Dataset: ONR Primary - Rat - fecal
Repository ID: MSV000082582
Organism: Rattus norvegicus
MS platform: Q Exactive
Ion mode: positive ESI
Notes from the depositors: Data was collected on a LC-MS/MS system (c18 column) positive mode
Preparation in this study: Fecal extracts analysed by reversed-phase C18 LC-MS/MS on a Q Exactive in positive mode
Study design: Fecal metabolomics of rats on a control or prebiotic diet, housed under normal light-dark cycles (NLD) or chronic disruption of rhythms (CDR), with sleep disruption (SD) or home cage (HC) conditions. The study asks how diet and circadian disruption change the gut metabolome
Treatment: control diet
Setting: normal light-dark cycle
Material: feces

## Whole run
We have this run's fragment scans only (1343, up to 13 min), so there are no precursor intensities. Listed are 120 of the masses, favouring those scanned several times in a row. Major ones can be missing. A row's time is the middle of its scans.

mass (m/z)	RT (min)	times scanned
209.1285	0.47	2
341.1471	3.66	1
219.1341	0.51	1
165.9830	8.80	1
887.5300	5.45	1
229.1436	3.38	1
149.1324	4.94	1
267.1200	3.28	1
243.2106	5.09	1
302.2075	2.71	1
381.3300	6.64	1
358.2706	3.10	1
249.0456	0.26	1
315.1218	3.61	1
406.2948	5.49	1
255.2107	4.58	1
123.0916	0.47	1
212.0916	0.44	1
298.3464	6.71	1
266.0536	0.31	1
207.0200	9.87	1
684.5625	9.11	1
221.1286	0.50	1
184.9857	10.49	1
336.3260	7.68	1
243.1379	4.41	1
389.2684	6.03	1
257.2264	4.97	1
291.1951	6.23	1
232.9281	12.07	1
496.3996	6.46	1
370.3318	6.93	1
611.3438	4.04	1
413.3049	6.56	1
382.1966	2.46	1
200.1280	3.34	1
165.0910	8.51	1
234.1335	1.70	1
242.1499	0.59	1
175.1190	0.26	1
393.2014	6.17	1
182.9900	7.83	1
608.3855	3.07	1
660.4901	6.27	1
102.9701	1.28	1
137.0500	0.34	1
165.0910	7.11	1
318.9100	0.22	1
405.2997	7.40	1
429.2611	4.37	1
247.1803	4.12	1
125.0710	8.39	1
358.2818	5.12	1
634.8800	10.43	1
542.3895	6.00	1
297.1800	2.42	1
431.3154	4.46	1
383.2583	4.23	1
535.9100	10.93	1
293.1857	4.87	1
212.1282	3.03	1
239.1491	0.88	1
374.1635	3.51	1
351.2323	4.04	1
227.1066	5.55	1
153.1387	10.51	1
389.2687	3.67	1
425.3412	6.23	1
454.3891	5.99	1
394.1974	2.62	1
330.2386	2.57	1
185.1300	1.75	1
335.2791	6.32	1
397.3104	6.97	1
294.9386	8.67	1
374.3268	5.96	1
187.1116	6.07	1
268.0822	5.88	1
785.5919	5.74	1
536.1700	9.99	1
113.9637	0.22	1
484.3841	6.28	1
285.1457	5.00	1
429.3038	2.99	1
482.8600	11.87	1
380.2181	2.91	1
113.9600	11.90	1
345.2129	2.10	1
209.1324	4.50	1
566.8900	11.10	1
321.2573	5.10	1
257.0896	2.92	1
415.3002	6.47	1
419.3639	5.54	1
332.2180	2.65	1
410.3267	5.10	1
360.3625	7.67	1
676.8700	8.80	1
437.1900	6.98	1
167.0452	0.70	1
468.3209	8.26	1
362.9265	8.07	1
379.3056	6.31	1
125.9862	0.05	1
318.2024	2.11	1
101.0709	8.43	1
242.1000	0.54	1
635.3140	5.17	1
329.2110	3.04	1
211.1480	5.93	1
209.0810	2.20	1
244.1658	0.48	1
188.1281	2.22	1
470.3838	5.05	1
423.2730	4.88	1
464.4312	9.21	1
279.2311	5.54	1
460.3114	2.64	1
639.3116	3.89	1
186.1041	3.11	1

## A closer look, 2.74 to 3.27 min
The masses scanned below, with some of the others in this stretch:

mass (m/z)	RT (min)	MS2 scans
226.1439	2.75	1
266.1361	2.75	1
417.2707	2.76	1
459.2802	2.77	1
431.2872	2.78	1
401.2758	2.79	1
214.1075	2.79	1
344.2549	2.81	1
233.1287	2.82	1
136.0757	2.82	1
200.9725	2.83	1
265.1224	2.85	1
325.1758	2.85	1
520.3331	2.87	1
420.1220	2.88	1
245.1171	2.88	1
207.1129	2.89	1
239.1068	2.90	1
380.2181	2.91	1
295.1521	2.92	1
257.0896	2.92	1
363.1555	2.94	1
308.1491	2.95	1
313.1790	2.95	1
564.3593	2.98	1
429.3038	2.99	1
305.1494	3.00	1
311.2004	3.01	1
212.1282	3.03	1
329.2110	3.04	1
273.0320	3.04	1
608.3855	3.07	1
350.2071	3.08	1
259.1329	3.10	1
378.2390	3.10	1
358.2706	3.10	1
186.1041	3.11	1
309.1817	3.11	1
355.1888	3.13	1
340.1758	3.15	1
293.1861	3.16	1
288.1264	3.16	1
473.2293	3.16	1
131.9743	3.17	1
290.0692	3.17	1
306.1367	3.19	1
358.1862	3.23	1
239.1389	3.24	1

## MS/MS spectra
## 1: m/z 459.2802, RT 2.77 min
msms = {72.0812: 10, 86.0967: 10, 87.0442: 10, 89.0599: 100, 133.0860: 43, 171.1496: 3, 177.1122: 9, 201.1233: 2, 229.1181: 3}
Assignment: By mass alone: 133.0860 C6H13O3+, 89.0599 C4H9O2+, 87.0442 C4H7O2+, 86.0967 C5H12N+, 72.0812 C4H10N+. Commonly read as 133.0860 (polyethylene glycol unit), 89.0599 (polyethylene glycol unit), though other structures fit. No formula scored well. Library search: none.

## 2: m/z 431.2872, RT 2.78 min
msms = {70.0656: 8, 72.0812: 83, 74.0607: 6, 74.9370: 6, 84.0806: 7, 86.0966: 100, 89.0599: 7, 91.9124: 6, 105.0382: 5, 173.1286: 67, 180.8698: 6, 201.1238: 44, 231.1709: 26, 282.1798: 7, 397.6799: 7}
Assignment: Likely formula C20H38N4O6 ([M+H]+, ion C20H39N4O6+). Estimated probability 0.97.
Annotated peaks:
231.1709 = C11H23N2O3+
201.1238 = C9H17N2O3+
173.1286 = C8H17N2O2+
89.0599 = C4H9O2+
86.0966 = C5H12N+
84.0806 = C5H10N+
74.0607 = C3H8NO+
72.0812 = C4H10N+
70.0656 = C4H8N+

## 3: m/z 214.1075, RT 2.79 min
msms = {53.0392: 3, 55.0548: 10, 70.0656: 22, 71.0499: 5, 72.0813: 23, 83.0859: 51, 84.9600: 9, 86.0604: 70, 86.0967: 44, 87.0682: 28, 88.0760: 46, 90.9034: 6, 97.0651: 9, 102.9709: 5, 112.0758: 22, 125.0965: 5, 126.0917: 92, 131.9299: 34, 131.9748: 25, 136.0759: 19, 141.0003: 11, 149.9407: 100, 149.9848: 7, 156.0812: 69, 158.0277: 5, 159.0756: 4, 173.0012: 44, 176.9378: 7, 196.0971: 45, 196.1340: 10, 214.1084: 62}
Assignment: The ion is C10H16NO4+. Estimated probability 0.99.
Annotated peaks:
214.1084 = C10H16NO4+ precursor
196.0971 = C10H14NO3+
136.0759 = C8H10NO+
126.0917 = C7H12NO+
125.0965 = C8H13O+
112.0758 = C6H10NO+
97.0651 = C6H9O+
88.0760 = C4H10NO+
86.0967 = C5H12N+
86.0604 = C4H8NO+
83.0859 = C6H11+
72.0813 = C4H10N+
71.0499 = C4H7O+
70.0656 = C4H8N+
55.0548 = C4H7+

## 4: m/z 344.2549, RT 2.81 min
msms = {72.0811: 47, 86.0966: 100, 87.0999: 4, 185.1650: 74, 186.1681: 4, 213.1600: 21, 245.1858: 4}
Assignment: Likely formula C17H33N3O4 ([M+H]+, ion C17H34N3O4+). Estimated probability 0.99. Class: Polypeptides.
Annotated peaks:
213.1600 = C11H21N2O2+
185.1650 = C10H21N2O+
86.0966 = C5H12N+
72.0811 = C4H10N+
Structure candidates for C17H33N3O4 [M+H]+, most likely first:
Val-Ile-Ile, CCC(C)C(NC(=O)C(NC(=O)C(N)C(C)C)C(C)CC)C(=O)O, p=0.06
Val-Ile-Leu, CCC(C)C(NC(=O)C(N)C(C)C)C(=O)NC(CC(C)C)C(=O)O, p=0.04
Val-Leu-Ile, CCC(C)C(NC(=O)C(CC(C)C)NC(=O)C(N)C(C)C)C(=O)O, p=0.03
other, p=0.87

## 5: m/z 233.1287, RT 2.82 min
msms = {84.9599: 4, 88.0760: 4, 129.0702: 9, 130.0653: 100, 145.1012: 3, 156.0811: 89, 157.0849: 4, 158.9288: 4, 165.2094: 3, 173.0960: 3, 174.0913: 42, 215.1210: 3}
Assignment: [M+H]+ of C13H16N2O2; best candidate, uncertain: N-acetyl-l-tryptophanol, CC(=O)NC(CO)Cc1c[nH]c2ccccc12. Estimated probability 0.62. Class: Indoles and derivatives.
Annotated peaks:
174.0913 = C11H12NO+
156.0811 = C11H10N+
130.0653 = C9H8N+
129.0702 = C10H9+
88.0760 = C4H10NO+
Structure candidates for C13H16N2O2 [M+H]+, most likely first:
N-acetyl-l-tryptophanol, CC(=O)NC(CO)Cc1c[nH]c2ccccc12, p=0.62
other, p=0.38

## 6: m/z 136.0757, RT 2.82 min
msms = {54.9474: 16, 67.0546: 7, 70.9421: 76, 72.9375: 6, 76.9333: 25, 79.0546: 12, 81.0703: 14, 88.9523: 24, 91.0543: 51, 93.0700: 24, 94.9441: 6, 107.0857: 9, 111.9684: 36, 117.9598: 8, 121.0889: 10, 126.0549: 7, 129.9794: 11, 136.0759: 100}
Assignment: The ion is C8H10NO+.

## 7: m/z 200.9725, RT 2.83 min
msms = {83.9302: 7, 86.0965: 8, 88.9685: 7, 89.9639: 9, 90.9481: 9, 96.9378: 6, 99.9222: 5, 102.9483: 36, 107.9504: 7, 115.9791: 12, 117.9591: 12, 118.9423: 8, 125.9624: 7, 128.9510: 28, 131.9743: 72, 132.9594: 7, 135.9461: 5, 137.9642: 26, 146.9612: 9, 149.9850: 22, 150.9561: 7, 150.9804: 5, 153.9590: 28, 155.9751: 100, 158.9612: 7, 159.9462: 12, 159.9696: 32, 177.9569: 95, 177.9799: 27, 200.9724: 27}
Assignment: Reads as inorganic or metal-containing ion. Estimated probability 0.80.

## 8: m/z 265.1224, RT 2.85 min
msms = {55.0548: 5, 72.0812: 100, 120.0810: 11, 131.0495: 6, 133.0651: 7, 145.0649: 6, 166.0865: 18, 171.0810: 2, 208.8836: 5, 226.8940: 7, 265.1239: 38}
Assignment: By mass alone: 120.0810 C8H10N+, 72.0812 C4H10N+, 55.0548 C4H7+. Ranked ion formulas (unconfirmed): C10H21N2O4S+, score 0.11. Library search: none.

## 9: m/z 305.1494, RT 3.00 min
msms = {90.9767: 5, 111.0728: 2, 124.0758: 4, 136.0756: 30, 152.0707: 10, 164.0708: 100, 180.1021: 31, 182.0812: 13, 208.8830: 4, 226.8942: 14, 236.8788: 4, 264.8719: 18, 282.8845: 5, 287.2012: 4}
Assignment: The ion is C16H21N2O4+. Estimated probability 1.00. Class: Pyridines and derivatives.
Annotated peaks:
182.0812 = C9H12NO3+
180.1021 = C10H14NO2+
164.0708 = C9H10NO2+
152.0707 = C8H10NO2+
136.0756 = C8H10NO+

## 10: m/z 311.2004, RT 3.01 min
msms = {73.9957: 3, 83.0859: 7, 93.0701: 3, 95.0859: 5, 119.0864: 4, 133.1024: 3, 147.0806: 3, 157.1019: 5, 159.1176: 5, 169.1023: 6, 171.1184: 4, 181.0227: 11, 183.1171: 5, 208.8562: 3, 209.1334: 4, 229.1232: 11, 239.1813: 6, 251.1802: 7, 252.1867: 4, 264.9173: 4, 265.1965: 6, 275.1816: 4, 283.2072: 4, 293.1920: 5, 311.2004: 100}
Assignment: The ion is C21H27O2+. Estimated probability 0.93.
Annotated peaks:
311.2004 = C21H27O2+ precursor
283.2072 = C20H27O+
265.1965 = C20H25+
252.1867 = C19H24+•
251.1802 = C19H23+
229.1232 = C15H17O2+
209.1334 = C16H17+
183.1171 = C14H15+
169.1023 = C13H13+
159.1176 = C12H15+
157.1019 = C12H13+
147.0806 = C10H11O+
119.0864 = C9H11+
95.0859 = C7H11+
93.0701 = C7H9+
83.0859 = C6H11+

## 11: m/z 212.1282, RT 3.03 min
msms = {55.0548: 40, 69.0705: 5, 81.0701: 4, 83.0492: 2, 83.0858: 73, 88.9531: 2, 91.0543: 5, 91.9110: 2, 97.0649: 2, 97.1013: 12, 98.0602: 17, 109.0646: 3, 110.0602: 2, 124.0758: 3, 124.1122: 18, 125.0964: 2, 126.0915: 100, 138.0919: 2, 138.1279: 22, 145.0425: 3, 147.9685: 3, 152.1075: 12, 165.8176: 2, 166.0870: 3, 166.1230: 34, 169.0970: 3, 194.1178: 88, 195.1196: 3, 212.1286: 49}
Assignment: The ion is C11H18NO3+. Estimated probability 1.00.
Annotated peaks:
212.1286 = C11H18NO3+ precursor
194.1178 = C11H16NO2+
166.1230 = C10H16NO+
152.1075 = C9H14NO+
138.1279 = C9H16N+
126.0915 = C7H12NO+
124.1122 = C8H14N+
98.0602 = C5H8NO+
97.1013 = C7H13+
91.0543 = C7H7+
83.0858 = C6H11+
69.0705 = C5H9+
55.0548 = C4H7+

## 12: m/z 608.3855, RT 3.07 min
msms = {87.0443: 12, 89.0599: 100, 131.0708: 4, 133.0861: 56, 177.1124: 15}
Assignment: Formula C26H54O14, ion [M+NH4]+. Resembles HO-PEG13-OH (OCCOCCOCCOCCOCCOCCOCCOCCOCCOCCOCCOCCOCCO) but not peak for peak; possibly an isomer.
Annotated peaks:
177.1124 = C8H17O4+
133.0861 = C6H13O3+
89.0599 = C4H9O2+
87.0443 = C4H7O2+

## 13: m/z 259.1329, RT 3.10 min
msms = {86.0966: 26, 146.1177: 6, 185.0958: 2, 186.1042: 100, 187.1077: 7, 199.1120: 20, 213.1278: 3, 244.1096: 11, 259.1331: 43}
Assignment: The ion is best explained as C16H19O3+.
Annotated peaks:
259.1331 = C16H19O3+ precursor
244.1096 = C15H16O3+•
199.1120 = C14H15O+
186.1042 = C13H14O+•

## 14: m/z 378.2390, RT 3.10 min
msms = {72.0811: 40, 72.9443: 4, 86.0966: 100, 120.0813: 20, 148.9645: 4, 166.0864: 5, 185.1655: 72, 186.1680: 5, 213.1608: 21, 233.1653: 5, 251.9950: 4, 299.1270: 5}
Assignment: Likely formula C20H31N3O4 ([M+H]+, ion C20H32N3O4+). Estimated probability 0.98. Class: Polypeptides.
Annotated peaks:
233.1653 = C14H21N2O+
213.1608 = C11H21N2O2+
185.1655 = C10H21N2O+
166.0864 = C9H12NO2+
120.0813 = C8H10N+
86.0966 = C5H12N+
72.0811 = C4H10N+
Structure candidates for C20H31N3O4 [M+H]+, most likely first:
Ile-Val-Phe, CCC(C)C(N)C(=O)NC(C(=O)NC(Cc1ccccc1)C(=O)O)C(C)C, p=0.44
Leu-Val-Phe, CC(C)CC(N)C(=O)NC(C(=O)NC(Cc1ccccc1)C(=O)O)C(C)C, p=0.04
Val-Ile-Phe, CCC(C)C(NC(=O)C(N)C(C)C)C(=O)NC(Cc1ccccc1)C(=O)O, p=0.03
other, p=0.49

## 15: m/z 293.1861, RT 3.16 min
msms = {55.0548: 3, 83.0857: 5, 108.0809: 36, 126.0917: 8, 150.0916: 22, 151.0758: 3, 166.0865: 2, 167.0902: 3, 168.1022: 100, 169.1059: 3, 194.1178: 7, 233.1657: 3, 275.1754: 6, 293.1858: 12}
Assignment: The ion is C16H25N2O3+. Estimated probability 0.98.
Annotated peaks:
293.1858 = C16H25N2O3+ precursor
275.1754 = C16H23N2O2+
194.1178 = C11H16NO2+
168.1022 = C9H14NO2+
150.0916 = C9H12NO+
126.0917 = C7H12NO+
108.0809 = C7H10N+
83.0857 = C6H11+

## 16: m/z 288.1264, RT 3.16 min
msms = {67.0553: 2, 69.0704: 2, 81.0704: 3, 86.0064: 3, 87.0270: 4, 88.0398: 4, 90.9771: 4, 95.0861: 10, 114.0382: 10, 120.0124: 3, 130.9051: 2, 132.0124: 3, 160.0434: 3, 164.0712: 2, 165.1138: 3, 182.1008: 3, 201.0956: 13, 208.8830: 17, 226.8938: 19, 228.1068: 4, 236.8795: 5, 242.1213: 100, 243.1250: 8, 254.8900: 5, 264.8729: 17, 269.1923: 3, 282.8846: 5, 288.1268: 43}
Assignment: The ion is C13H22NO4S+. Another ion of the same compound would help confirm this. Estimated probability 0.98.
Annotated peaks:
288.1268 = C13H22NO4S+ precursor
242.1213 = C12H20NO2S+
201.0956 = C10H17O2S+
114.0382 = C5H8NS+
95.0861 = C7H11+
87.0270 = C4H7S+

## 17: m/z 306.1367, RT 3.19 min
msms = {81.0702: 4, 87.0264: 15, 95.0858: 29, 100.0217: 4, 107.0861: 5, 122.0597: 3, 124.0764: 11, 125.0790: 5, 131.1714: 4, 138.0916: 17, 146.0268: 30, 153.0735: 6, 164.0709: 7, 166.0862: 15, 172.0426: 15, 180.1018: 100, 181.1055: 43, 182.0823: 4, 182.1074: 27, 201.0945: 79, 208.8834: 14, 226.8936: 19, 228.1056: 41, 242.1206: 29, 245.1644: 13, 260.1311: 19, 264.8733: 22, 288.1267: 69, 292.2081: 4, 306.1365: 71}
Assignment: Likely formula C13H23NO5S ([M+H]+, ion C13H24NO5S+). Estimated probability 0.90.
Annotated peaks:
306.1365 = C13H24NO5S+ precursor
288.1267 = C13H22NO4S+
260.1311 = C12H22NO3S+
242.1206 = C12H20NO2S+
228.1056 = C11H18NO2S+
201.0945 = C10H17O2S+
180.1018 = C10H14NO2+
172.0426 = C7H10NO2S+
166.0862 = C9H12NO2+
164.0709 = C9H10NO2+
153.0735 = C9H13S+
146.0268 = C5H8NO2S+
138.0916 = C8H12NO+
124.0764 = C7H10NO+
107.0861 = C8H11+
100.0217 = C4H6NS+
95.0858 = C7H11+
87.0264 = C4H7S+
81.0702 = C6H9+

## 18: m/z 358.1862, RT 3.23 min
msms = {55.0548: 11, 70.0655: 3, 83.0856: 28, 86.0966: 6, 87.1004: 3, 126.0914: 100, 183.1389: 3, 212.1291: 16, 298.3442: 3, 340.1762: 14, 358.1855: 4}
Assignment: The ion is best explained as C17H28NO7+.
Annotated peaks:
358.1855 = C17H28NO7+ precursor
340.1762 = C17H26NO6+
212.1291 = C11H18NO3+
126.0914 = C7H12NO+
86.0966 = C5H12N+
83.0856 = C6H11+
55.0548 = C4H7+

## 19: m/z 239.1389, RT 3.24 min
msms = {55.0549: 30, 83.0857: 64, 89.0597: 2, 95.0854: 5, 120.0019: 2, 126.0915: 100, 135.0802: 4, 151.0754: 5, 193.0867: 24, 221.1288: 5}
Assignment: The ion is C12H19N2O3+. Estimated probability 0.99.
Annotated peaks:
221.1288 = C12H17N2O2+
193.0867 = C11H13O3+
151.0754 = C9H11O2+
126.0915 = C7H12NO+
95.0854 = C7H11+
83.0857 = C6H11+
55.0549 = C4H7+

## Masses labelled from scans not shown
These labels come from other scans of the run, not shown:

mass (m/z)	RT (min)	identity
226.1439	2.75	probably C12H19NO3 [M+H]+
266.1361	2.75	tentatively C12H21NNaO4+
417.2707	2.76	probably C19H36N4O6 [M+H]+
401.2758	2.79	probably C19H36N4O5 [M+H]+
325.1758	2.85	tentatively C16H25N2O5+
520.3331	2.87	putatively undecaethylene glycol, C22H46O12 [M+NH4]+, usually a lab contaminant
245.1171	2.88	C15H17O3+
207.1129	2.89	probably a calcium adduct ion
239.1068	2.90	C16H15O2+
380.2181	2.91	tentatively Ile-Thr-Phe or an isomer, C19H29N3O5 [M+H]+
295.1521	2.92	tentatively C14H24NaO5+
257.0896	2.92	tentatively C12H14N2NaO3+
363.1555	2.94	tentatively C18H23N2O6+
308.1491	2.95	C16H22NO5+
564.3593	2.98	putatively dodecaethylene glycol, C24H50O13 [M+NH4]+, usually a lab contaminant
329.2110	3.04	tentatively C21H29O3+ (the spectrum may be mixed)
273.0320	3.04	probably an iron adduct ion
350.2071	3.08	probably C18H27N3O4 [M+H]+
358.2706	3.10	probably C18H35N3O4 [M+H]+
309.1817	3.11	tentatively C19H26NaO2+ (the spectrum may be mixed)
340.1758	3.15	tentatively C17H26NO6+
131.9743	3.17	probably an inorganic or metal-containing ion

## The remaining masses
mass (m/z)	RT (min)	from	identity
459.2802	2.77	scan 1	unassigned
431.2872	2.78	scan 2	probably C20H38N4O6 [M+H]+
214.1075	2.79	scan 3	C10H16NO4+
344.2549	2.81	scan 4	probably C17H33N3O4 [M+H]+
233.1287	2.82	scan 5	tentatively N-acetyl-l-tryptophanol, C13H16N2O2 [M+H]+
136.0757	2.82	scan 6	probably C8H10NO+
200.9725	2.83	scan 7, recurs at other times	probably an inorganic or metal-containing ion (perhaps background, or a peak's tail)
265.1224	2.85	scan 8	unassigned
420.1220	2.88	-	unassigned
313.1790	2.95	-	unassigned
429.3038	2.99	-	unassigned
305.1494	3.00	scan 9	C16H21N2O4+
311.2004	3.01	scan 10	C21H27O2+
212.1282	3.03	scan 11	C11H18NO3+
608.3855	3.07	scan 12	tentatively HO-PEG13-OH or an isomer, C26H54O14 [M+NH4]+, usually a lab contaminant
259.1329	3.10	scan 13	C16H19O3+
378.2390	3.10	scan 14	probably C20H31N3O4 [M+H]+
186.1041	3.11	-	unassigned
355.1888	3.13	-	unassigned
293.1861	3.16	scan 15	C16H25N2O3+
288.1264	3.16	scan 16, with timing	probably [M+H-H2O]+ of the molecule that gives 306.1367 (C13H23NO5S)
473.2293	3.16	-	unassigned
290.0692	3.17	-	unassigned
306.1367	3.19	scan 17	probably C13H23NO5S [M+H]+
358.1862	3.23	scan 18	C17H28NO7+
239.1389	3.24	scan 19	C12H19N2O3+

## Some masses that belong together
- At 3.19 min, 2 masses probably come from one molecule, C13H23NO5S: 306.1367 [M+H]+ and 288.1264 [M+H-H2O]+.